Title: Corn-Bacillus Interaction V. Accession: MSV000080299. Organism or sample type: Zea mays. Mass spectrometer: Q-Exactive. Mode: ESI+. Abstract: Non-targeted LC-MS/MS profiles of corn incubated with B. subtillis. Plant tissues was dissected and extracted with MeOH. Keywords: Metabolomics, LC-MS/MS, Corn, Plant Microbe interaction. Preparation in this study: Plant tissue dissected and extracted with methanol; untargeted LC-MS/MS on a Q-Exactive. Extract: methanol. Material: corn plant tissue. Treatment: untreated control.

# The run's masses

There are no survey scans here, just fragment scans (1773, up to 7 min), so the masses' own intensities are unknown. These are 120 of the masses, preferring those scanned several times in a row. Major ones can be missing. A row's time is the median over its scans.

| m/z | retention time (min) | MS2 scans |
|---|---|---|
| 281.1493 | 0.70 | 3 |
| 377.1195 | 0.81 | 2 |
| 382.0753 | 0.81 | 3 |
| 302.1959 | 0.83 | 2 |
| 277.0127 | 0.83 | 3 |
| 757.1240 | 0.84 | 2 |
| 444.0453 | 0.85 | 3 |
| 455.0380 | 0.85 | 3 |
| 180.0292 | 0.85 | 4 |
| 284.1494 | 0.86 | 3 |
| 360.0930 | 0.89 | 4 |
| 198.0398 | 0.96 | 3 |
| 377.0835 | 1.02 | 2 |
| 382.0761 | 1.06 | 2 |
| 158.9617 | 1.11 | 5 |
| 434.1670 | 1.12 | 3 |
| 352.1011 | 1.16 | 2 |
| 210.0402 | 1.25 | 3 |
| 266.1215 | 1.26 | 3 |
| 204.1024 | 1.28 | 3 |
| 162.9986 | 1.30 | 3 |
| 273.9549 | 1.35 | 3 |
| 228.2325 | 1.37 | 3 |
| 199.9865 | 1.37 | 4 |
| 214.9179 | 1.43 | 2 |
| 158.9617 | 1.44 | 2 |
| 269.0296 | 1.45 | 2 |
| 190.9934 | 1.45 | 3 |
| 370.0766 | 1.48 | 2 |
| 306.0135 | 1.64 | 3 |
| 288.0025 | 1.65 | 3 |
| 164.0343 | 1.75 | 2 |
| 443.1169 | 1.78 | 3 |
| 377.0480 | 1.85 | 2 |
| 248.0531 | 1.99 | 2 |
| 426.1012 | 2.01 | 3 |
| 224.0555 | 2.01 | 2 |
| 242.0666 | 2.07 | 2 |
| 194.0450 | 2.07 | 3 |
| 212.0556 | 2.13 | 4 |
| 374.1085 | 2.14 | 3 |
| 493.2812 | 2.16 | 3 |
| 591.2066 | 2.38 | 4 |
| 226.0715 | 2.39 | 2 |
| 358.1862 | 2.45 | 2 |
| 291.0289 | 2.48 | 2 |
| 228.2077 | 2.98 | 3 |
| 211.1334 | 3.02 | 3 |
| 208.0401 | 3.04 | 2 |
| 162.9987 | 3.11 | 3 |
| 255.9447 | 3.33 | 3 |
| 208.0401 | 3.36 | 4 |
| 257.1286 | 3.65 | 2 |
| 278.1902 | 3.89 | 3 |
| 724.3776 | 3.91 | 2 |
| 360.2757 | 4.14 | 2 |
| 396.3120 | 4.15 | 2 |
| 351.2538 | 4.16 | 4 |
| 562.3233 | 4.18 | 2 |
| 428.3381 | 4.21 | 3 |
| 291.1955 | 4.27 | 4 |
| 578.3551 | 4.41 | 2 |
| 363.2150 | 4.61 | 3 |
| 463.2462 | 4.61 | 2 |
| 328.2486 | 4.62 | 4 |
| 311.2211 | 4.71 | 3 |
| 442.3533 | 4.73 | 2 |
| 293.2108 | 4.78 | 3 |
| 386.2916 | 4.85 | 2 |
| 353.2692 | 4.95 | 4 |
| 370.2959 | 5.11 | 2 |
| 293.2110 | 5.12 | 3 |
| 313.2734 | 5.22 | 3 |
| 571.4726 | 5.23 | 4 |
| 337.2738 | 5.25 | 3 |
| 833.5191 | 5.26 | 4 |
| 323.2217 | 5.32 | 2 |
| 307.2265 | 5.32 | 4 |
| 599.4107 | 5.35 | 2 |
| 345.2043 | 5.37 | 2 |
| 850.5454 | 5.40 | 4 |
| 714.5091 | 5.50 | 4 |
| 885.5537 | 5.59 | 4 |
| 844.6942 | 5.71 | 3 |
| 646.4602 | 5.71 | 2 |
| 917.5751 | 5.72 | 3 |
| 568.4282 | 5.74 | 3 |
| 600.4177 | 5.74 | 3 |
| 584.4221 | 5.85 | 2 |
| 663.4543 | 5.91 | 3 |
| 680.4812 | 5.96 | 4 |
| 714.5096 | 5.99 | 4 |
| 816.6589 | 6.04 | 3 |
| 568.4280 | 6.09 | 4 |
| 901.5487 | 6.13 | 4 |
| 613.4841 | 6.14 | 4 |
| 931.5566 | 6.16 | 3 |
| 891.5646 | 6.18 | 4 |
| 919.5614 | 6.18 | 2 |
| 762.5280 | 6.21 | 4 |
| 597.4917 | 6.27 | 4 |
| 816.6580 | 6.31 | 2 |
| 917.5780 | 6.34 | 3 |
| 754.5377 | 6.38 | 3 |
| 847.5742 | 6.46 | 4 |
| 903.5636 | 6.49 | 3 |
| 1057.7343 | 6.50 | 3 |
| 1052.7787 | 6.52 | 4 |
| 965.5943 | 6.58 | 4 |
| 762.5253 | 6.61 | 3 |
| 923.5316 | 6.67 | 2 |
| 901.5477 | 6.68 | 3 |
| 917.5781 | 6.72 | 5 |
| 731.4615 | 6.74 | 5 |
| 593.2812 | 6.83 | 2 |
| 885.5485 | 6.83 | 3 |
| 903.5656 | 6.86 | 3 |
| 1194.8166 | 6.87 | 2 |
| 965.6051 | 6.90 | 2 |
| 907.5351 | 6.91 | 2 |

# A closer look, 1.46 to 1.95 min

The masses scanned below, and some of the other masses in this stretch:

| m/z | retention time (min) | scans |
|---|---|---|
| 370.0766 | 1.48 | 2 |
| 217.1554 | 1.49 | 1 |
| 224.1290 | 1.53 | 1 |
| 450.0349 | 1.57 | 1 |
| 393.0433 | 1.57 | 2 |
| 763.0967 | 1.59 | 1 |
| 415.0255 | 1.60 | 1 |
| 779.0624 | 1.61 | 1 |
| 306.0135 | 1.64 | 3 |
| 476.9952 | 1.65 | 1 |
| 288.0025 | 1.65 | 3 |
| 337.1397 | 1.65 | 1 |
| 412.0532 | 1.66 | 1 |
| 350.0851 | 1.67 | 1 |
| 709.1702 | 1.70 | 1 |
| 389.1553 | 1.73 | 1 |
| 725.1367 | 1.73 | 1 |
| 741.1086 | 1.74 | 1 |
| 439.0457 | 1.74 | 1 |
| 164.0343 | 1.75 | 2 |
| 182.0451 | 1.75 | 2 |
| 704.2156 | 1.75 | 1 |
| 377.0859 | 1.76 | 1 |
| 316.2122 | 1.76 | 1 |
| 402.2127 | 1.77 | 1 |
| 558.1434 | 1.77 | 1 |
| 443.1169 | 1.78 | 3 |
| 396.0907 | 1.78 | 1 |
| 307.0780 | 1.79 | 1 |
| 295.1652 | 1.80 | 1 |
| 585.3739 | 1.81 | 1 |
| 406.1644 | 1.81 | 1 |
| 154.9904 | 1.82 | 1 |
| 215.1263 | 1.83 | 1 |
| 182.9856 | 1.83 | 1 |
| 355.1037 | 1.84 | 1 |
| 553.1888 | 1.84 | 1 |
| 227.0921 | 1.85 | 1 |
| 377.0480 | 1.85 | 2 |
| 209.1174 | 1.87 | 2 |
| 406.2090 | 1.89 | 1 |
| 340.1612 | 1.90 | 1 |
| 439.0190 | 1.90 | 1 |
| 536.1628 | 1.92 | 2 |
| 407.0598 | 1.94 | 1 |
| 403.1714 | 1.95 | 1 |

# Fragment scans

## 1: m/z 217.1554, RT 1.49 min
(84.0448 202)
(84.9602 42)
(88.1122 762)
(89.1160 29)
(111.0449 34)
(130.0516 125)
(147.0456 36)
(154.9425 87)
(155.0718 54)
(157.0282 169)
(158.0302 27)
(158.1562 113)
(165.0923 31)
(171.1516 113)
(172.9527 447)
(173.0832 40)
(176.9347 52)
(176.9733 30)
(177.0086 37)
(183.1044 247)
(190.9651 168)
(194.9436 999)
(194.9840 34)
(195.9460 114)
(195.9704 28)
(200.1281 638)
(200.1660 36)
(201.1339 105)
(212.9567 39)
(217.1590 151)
Likely formula C10H20N2O3 ([M+H]+, ion C10H21N2O3+). Much of the strong signal is not assigned to this ion.

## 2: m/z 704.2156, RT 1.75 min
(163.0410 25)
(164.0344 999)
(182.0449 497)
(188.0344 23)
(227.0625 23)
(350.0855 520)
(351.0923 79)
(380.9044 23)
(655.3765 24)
Tentatively DIBOA + O-Hex, O=C1C(OC2OC(CO)C(O)C(O)C2O)Oc2ccccc2N1O or a related isomer (C14H17NO9, [2M+NH4]+). This ion alone may not settle the call. (p = 0.50).
Peak assignments: 182.0449 = C8H8NO4+; 164.0344 = C8H6NO3+

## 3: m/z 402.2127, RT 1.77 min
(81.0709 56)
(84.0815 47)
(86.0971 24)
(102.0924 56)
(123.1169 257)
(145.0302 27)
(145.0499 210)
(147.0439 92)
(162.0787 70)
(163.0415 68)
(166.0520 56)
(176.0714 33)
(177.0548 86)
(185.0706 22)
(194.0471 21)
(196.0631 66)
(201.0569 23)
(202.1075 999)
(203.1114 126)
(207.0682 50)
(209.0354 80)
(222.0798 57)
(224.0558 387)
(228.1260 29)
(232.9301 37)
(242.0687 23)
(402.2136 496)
Likely formula C19H31NO8 ([M+H]+, ion C19H32NO8+). (p = 0.92). Class: Carboxylic acids and derivatives. This scan alone may not settle the call.
Candidates for C19H31NO8 [M+H]+, with the chance of each: CC1(C)CC(OC(=O)CCC(=O)O)CC(C)(C)N1CCOC(=O)CCC(=O)O (in silico), p=20%; other, p=80%
Peak assignments: 402.2136 = C19H32NO8+ (precursor); 202.1075 = C9H16NO4+; 177.0548 = C10H9O3+; 147.0439 = C9H7O2+; 145.0499 = C6H9O4+; 123.1169 = C9H15+; 102.0924 = C5H12NO+; 84.0815 = C5H10N+; 81.0709 = C6H9+

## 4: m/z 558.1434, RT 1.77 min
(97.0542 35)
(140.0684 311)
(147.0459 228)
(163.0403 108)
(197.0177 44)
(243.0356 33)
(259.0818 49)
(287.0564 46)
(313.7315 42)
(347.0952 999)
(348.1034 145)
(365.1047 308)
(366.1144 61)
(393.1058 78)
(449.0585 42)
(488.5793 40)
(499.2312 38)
Likely formula C21H29NO15 ([M+Na]+, ion C21H29NNaO15+). (p = 0.89).
Candidates for C21H29NO15 [M+Na]+, with the chance of each: COc1ccc2c(c1)OC(OC1OC(COC3OC(CO)C(O)C(O)C3O)C(O)C(O)C1O)C(=O)N2O (in silico), p=7%; COc1ccc2c(c1)OC(OC1OC(CO)C(OC3OC(CO)C(O)C(O)C3O)C(O)C1O)C(=O)N2O (in silico), p=5%; other, p=88%
Peak assignments: 449.0585 = C16H17O15+ loss of C5H12NNa; 365.1047 = C12H22NaO11+ loss of C9H7NO4; 347.0952 = C12H20NaO10+; 287.0564 = C15H11O6+; 259.0818 = C11H15O7+; 163.0403 = C10H6NNa+•; 140.0684 = C5H11NNaO2+

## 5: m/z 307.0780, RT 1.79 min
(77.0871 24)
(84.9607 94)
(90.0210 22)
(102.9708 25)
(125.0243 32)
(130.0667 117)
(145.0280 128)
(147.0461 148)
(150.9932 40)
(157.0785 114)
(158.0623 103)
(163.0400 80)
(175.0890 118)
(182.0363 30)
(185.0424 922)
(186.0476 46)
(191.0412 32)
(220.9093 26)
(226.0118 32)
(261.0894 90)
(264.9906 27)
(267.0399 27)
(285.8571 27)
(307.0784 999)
Best ion formula, uncertain: C13H16NaO7+. This ion alone may not settle the call. (p = 0.56).
Peak assignments: 307.0784 = C13H16NaO7+ (precursor); 185.0424 = C6H10NaO5+ loss of C7H6O2; 163.0400 = C9H7O3+ loss of C4H9NaO4; 145.0280 = C9H5O2+

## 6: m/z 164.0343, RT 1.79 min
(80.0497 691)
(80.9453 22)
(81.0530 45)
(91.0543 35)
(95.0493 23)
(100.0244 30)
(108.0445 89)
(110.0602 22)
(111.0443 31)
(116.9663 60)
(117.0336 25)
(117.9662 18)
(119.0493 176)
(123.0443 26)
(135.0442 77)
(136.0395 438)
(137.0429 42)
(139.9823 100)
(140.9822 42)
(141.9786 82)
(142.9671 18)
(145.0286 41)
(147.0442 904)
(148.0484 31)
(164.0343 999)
Best ion formula, uncertain: C8H6NO3+.

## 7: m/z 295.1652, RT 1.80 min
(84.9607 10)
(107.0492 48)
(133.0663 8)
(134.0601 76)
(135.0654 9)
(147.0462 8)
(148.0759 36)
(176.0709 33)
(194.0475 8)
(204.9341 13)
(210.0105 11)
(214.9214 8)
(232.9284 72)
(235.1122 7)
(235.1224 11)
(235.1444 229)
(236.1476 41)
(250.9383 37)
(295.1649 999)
Tentatively H-Tyr-Leu-OH, CC(C)CC(NC(=O)C(N)Cc1ccc(O)cc1)C(=O)O or a related isomer (C15H22N2O4, [M+H]+). This scan alone may not settle the call. (p = 0.63).
Candidates for C15H22N2O4 [M+H]+, with the chance of each: H-Tyr-Leu-OH, CC(C)CC(NC(=O)C(N)Cc1ccc(O)cc1)C(=O)O, p=6%; H-Tyr-Ile-OH, CCC(C)C(NC(=O)C(N)Cc1ccc(O)cc1)C(=O)O, p=5%; CCCCC(NC(=O)C(N)Cc1ccc(O)cc1)C(=O)O, p=3%; other, p=86%
Peak assignments: 295.1649 = C15H23N2O4+ (precursor); 235.1444 = C13H19N2O2+ loss of C2H4O2; 176.0709 = C10H10NO2+ loss of C5H13NO2; 148.0759 = C9H10NO+ loss of C6H13NO3; 134.0601 = C8H8NO+ loss of C7H15NO3; 107.0492 = C7H7O+ loss of C8H16N2O3

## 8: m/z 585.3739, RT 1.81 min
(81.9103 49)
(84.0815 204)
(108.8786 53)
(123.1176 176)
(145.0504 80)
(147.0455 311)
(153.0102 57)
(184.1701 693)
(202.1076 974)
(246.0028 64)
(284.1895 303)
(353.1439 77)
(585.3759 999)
Small ions: 123.1176 C9H15+, 84.0815 C5H10N+.

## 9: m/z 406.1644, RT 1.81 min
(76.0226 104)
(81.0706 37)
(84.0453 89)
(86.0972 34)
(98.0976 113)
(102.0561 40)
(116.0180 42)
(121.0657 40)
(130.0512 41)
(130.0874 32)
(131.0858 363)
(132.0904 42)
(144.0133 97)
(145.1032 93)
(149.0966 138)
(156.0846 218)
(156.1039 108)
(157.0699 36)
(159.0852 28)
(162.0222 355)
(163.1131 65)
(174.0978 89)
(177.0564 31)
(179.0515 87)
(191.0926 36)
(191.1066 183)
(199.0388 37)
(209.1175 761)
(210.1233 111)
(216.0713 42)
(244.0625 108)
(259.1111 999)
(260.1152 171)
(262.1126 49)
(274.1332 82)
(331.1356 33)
Likely formula C16H27N3O7S ([M+H]+, ion C16H28N3O7S+). This scan alone may not settle the call. (p = 0.87).
Candidates for C16H27N3O7S [M+H]+, with the chance of each: CCCC(CC=O)SCC(NC(=O)CCC(N)C(=O)O)C(=O)NCC(=O)O, p=30%; other, p=70%
Peak assignments: 259.1111 = C11H19N2O3S+ loss of C5H9NO4; 209.1175 = C12H17O3+ loss of C4H11N3O4S; 191.1066 = C12H15O2+; 162.0222 = C5H8NO3S+; 156.0846 = C8H14NS+; 149.0966 = C10H13O+; 131.0858 = C10H11+; 121.0657 = C8H9O+; 84.0453 = C4H6NO+; 76.0226 = C2H6NS+

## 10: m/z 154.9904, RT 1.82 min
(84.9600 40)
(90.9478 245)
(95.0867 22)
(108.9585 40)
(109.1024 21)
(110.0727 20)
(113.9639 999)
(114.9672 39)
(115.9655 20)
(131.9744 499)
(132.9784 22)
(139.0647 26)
Reads as inorganic or metal-containing ion. (p = 0.80)

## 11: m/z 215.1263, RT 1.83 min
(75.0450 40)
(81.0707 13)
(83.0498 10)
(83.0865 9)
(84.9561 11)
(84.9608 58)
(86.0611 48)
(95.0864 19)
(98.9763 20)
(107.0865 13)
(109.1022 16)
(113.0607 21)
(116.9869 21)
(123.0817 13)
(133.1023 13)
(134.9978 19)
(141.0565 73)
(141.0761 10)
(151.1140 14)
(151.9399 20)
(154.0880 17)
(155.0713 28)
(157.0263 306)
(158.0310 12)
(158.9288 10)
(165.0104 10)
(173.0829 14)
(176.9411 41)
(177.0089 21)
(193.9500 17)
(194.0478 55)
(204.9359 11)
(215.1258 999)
Best ion formula, uncertain: C9H20NaO4+. This ion alone may not settle the call.

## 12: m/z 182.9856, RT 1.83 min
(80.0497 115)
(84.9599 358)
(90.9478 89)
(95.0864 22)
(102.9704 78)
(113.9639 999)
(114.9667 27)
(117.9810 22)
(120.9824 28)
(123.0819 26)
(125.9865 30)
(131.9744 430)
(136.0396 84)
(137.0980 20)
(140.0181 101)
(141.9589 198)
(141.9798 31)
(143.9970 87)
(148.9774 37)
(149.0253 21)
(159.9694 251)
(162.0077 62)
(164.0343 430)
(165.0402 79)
Reads as inorganic or metal-containing ion. (p = 0.80)

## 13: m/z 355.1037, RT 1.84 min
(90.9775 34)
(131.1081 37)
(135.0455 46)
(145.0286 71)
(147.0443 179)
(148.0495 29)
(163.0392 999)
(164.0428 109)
[M+H]+ of C16H18O9, probably Chlorogenic Acid, O=C(C=Cc1ccc(O)c(O)c1)OC1CC(O)(C(=O)O)CC(O)C1O. (p = 0.84). Class: Cinnamic acids and derivatives.
Candidates for C16H18O9 [M+H]+, with the chance of each: Chlorogenic Acid, O=C(C=Cc1ccc(O)c(O)c1)OC1CC(O)(C(=O)O)CC(O)C1O, p=84%; Cryptochlorogenic acid, O=C(C=Cc1ccc(O)c(O)c1)OC1C(O)CC(O)(C(=O)O)CC1O, p=4%; other, p=12%
Peak assignments: 163.0392 = C9H7O3+ caffeoyl acylium; 147.0443 = C9H7O2+ coumaroyl acylium; 145.0286 = C9H5O2+

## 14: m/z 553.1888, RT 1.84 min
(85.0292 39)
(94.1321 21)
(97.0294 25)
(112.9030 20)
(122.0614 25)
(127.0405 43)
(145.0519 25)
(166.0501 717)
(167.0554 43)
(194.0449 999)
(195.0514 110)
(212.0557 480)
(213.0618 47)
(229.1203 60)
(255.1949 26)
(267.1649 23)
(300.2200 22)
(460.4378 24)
Appears at about the same time as scan 4, and the two masses fit one molecule, C21H29NO15, as [M+Na]+ there and [M+NH4]+ here. Tentatively DIBOA dihexose, COc1ccc2c(c1)OC(OC1OC(CO)C(O)C(OC3OC(CO)C(O)C(O)C3O)C1O)C(=O)N2O or a related isomer (C21H29NO15, [M+NH4]+). (p = 0.53).
Candidates for C21H29NO15 [M+NH4]+, with the chance of each: DIBOA dihexose, COc1ccc2c(c1)OC(OC1OC(CO)C(O)C(OC3OC(CO)C(O)C(O)C3O)C1O)C(=O)N2O, p=26%; COc1ccc2c(c1)OC(OC1OC(CO)C(O)C(O)C1O)C(=O)N2OC1OC(CO)C(O)C(O)C1O, p=13%; COc1ccc2c(c1)OC(OC1OC(COC3OC(CO)C(O)C(O)C3O)C(O)C(O)C1O)C(=O)N2O (in silico), p=5%; COc1ccc2c(c1)OC(OC1OC(CO)C(OC3OC(CO)C(O)C(O)C3O)C(O)C1O)C(=O)N2O (in silico), p=3%; DIMBOA + O-Hex-Hex, COc1ccc2c(c1)OC(OC1OC(CO)C(O)C(O)C1OC1OC(CO)C(O)C(O)C1O)C(=O)N2O (in silico), p=3%; other, p=50%
Peak assignments: 212.0557 = C9H10NO5+; 194.0449 = C9H8NO4+; 166.0501 = C8H8NO3+

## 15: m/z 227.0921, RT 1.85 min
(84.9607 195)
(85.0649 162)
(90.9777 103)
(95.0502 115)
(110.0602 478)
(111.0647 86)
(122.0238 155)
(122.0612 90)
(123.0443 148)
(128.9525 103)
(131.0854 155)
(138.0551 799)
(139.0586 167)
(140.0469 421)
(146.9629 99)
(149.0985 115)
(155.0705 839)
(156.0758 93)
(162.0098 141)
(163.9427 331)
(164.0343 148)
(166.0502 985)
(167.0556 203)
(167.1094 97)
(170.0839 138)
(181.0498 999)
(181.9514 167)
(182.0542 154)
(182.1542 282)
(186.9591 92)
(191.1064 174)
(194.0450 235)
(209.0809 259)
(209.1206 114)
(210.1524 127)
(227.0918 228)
Likely formula C11H14O5 ([M+H]+, ion C11H15O5+).

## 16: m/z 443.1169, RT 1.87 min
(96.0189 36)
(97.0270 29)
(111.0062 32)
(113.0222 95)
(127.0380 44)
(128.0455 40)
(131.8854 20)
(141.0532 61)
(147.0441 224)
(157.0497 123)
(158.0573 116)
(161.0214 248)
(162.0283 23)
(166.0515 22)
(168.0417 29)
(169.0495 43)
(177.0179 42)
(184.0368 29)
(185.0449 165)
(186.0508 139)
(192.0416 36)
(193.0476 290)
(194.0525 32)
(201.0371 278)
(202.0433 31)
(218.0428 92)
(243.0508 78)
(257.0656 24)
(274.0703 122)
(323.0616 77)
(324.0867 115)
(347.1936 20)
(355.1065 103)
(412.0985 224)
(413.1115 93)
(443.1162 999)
Likely formula C17H24O12 ([M+Na]+, ion C17H24NaO12+). (p = 0.80).
Peak assignments: 443.1162 = C17H24NaO12+ (precursor); 412.0985 = C16H21NaO11+•; 323.0616 = C11H15O11+ loss of C6H9NaO; 257.0656 = C11H13O7+ loss of C6H11NaO5; 243.0508 = C10H11O7+; 218.0428 = C8H10O7+•; 201.0371 = C6H10NaO6+; 193.0476 = C8H10NaO4+; 192.0416 = C10H8O4+•; 185.0449 = C8H9O5+; 177.0179 = C9H5O4+; 169.0495 = C8H9O4+; 161.0214 = C7H6NaO3+; 157.0497 = C7H9O4+; 147.0441 = C9H7O2+; 141.0532 = C5H10NaO3+; 111.0062 = C3H4NaO3+; 97.0270 = C3H6NaO2+

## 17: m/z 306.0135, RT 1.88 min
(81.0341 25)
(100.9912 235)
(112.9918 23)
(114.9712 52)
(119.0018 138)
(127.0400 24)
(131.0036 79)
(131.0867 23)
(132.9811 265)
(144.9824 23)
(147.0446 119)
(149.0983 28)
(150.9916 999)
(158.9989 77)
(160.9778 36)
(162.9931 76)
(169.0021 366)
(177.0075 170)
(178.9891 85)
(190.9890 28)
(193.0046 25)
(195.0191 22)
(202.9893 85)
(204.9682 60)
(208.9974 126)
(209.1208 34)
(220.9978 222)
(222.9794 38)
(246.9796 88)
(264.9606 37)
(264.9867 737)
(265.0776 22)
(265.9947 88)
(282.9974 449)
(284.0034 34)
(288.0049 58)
Likely iron adduct ion: FeC6H15N2O7Na+. (p = 0.83)

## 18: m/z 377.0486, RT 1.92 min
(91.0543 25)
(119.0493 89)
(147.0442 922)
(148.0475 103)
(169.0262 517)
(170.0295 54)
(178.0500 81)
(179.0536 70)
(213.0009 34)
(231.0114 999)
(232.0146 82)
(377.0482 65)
Tentatively O=C(O)CC(O)(C(=O)O)C(OC(=O)C=Cc1ccc(O)cc1)C(=O)O (C15H14O10, [M+Na]+). (p = 0.61).
Candidates for C15H14O10 [M+Na]+, with the chance of each: O=C(O)CC(O)(C(=O)O)C(OC(=O)C=Cc1ccc(O)cc1)C(=O)O, p=61%; other, p=39%
Peak assignments: 377.0482 = C15H14NaO10+ (precursor); 231.0114 = C6H8NaO8+ loss of C9H6O2; 169.0262 = C9H6NaO2+; 147.0442 = C9H7O2+; 119.0493 = C8H7O+

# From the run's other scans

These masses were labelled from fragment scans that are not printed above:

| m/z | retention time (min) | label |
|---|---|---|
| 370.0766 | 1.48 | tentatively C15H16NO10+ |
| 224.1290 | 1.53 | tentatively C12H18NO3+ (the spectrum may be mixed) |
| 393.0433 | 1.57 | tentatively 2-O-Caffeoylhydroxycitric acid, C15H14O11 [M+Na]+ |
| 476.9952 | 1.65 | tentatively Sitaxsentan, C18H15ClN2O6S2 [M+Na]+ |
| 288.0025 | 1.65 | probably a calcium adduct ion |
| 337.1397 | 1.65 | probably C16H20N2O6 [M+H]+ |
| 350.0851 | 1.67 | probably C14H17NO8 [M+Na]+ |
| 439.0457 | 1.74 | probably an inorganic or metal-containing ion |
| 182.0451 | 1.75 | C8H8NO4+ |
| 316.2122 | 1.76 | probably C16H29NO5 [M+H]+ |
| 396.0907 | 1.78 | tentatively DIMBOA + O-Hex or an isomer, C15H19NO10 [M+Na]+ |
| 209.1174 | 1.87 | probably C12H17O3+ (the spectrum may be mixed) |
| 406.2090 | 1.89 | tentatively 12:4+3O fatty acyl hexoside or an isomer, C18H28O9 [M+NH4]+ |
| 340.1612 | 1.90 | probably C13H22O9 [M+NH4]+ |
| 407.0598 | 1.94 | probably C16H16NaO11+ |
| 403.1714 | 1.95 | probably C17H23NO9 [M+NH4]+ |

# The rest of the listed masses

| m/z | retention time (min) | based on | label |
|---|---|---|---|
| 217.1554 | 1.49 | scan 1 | probably C10H20N2O3 [M+H]+ (the spectrum may be mixed) |
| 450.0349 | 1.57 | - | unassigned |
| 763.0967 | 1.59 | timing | probably [2M+Na]+ of the molecule that gives 393.0433 (tentatively 2-O-Caffeoylhydroxycitric acid) |
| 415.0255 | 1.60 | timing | probably [M+2Na-H]+ of the molecule that gives 393.0433 (tentatively 2-O-Caffeoylhydroxycitric acid) |
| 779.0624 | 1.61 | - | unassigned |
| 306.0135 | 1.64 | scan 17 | probably an iron adduct ion |
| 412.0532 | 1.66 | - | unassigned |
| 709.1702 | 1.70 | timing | probably [2M+Na]+ of the molecule that gives 704.2156 (tentatively DIBOA + O-Hex or an isomer) |
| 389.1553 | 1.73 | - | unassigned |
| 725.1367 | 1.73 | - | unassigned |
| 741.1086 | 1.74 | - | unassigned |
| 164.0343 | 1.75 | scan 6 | tentatively C8H6NO3+ |
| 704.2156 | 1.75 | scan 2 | tentatively DIBOA + O-Hex or an isomer, C14H17NO9 [2M+NH4]+ |
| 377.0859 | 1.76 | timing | probably [M+Na]+ of the molecule that gives 355.1037 (likely Chlorogenic Acid) |
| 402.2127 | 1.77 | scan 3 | probably C19H31NO8 [M+H]+ |
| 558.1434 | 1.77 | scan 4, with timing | probably [M+Na]+ of the molecule that gives 553.1888 (tentatively DIBOA dihexose or an isomer) |
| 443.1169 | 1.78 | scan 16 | probably C17H24O12 [M+Na]+ |
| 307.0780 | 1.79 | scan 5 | tentatively C13H16NaO7+ |
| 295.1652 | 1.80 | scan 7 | tentatively H-Tyr-Leu-OH or an isomer, C15H22N2O4 [M+H]+ |
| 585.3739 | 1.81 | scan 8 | unassigned |
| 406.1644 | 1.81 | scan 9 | probably C16H27N3O7S [M+H]+ |
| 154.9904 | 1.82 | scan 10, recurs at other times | probably an inorganic or metal-containing ion (perhaps background, or a peak's tail) |
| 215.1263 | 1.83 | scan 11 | tentatively C9H20NaO4+ |
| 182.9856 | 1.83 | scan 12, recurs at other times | probably an inorganic or metal-containing ion (perhaps background, or a peak's tail) |
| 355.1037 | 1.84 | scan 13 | likely Chlorogenic Acid, C16H18O9 [M+H]+ |
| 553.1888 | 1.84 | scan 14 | tentatively DIBOA dihexose or an isomer, C21H29NO15 [M+NH4]+ |
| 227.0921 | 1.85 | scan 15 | probably C11H14O5 [M+H]+ |
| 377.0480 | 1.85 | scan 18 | tentatively O=C(O)CC(O)(C(=O)O)C(OC(=O)C=Cc1ccc(O)cc1)C(=O)O, C15H14O10 [M+Na]+ |
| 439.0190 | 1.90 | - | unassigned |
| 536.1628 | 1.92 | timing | probably [M+H]+ of the molecule that gives 553.1888 (tentatively DIBOA dihexose or an isomer) |

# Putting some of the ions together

- At 1.57 min, 3 masses probably come from one molecule, tentatively 2-O-Caffeoylhydroxycitric acid (C15H14O11): 393.0433 [M+Na]+, 415.0255 [M+2Na-H]+ and 763.0967 [2M+Na]+.
- At 1.75 min, 2 masses probably come from one molecule, tentatively DIBOA + O-Hex or an isomer (C14H17NO9): 704.2156 [2M+NH4]+ and 709.1702 [2M+Na]+.
- At 1.84 min, 2 masses probably come from one molecule, likely Chlorogenic Acid (C16H18O9): 355.1037 [M+H]+ and 377.0859 [M+Na]+.
- At 1.84 min, 3 masses probably come from one molecule, tentatively DIBOA dihexose or an isomer (C21H29NO15): 553.1888 [M+NH4]+, 536.1628 [M+H]+ and 558.1434 [M+Na]+.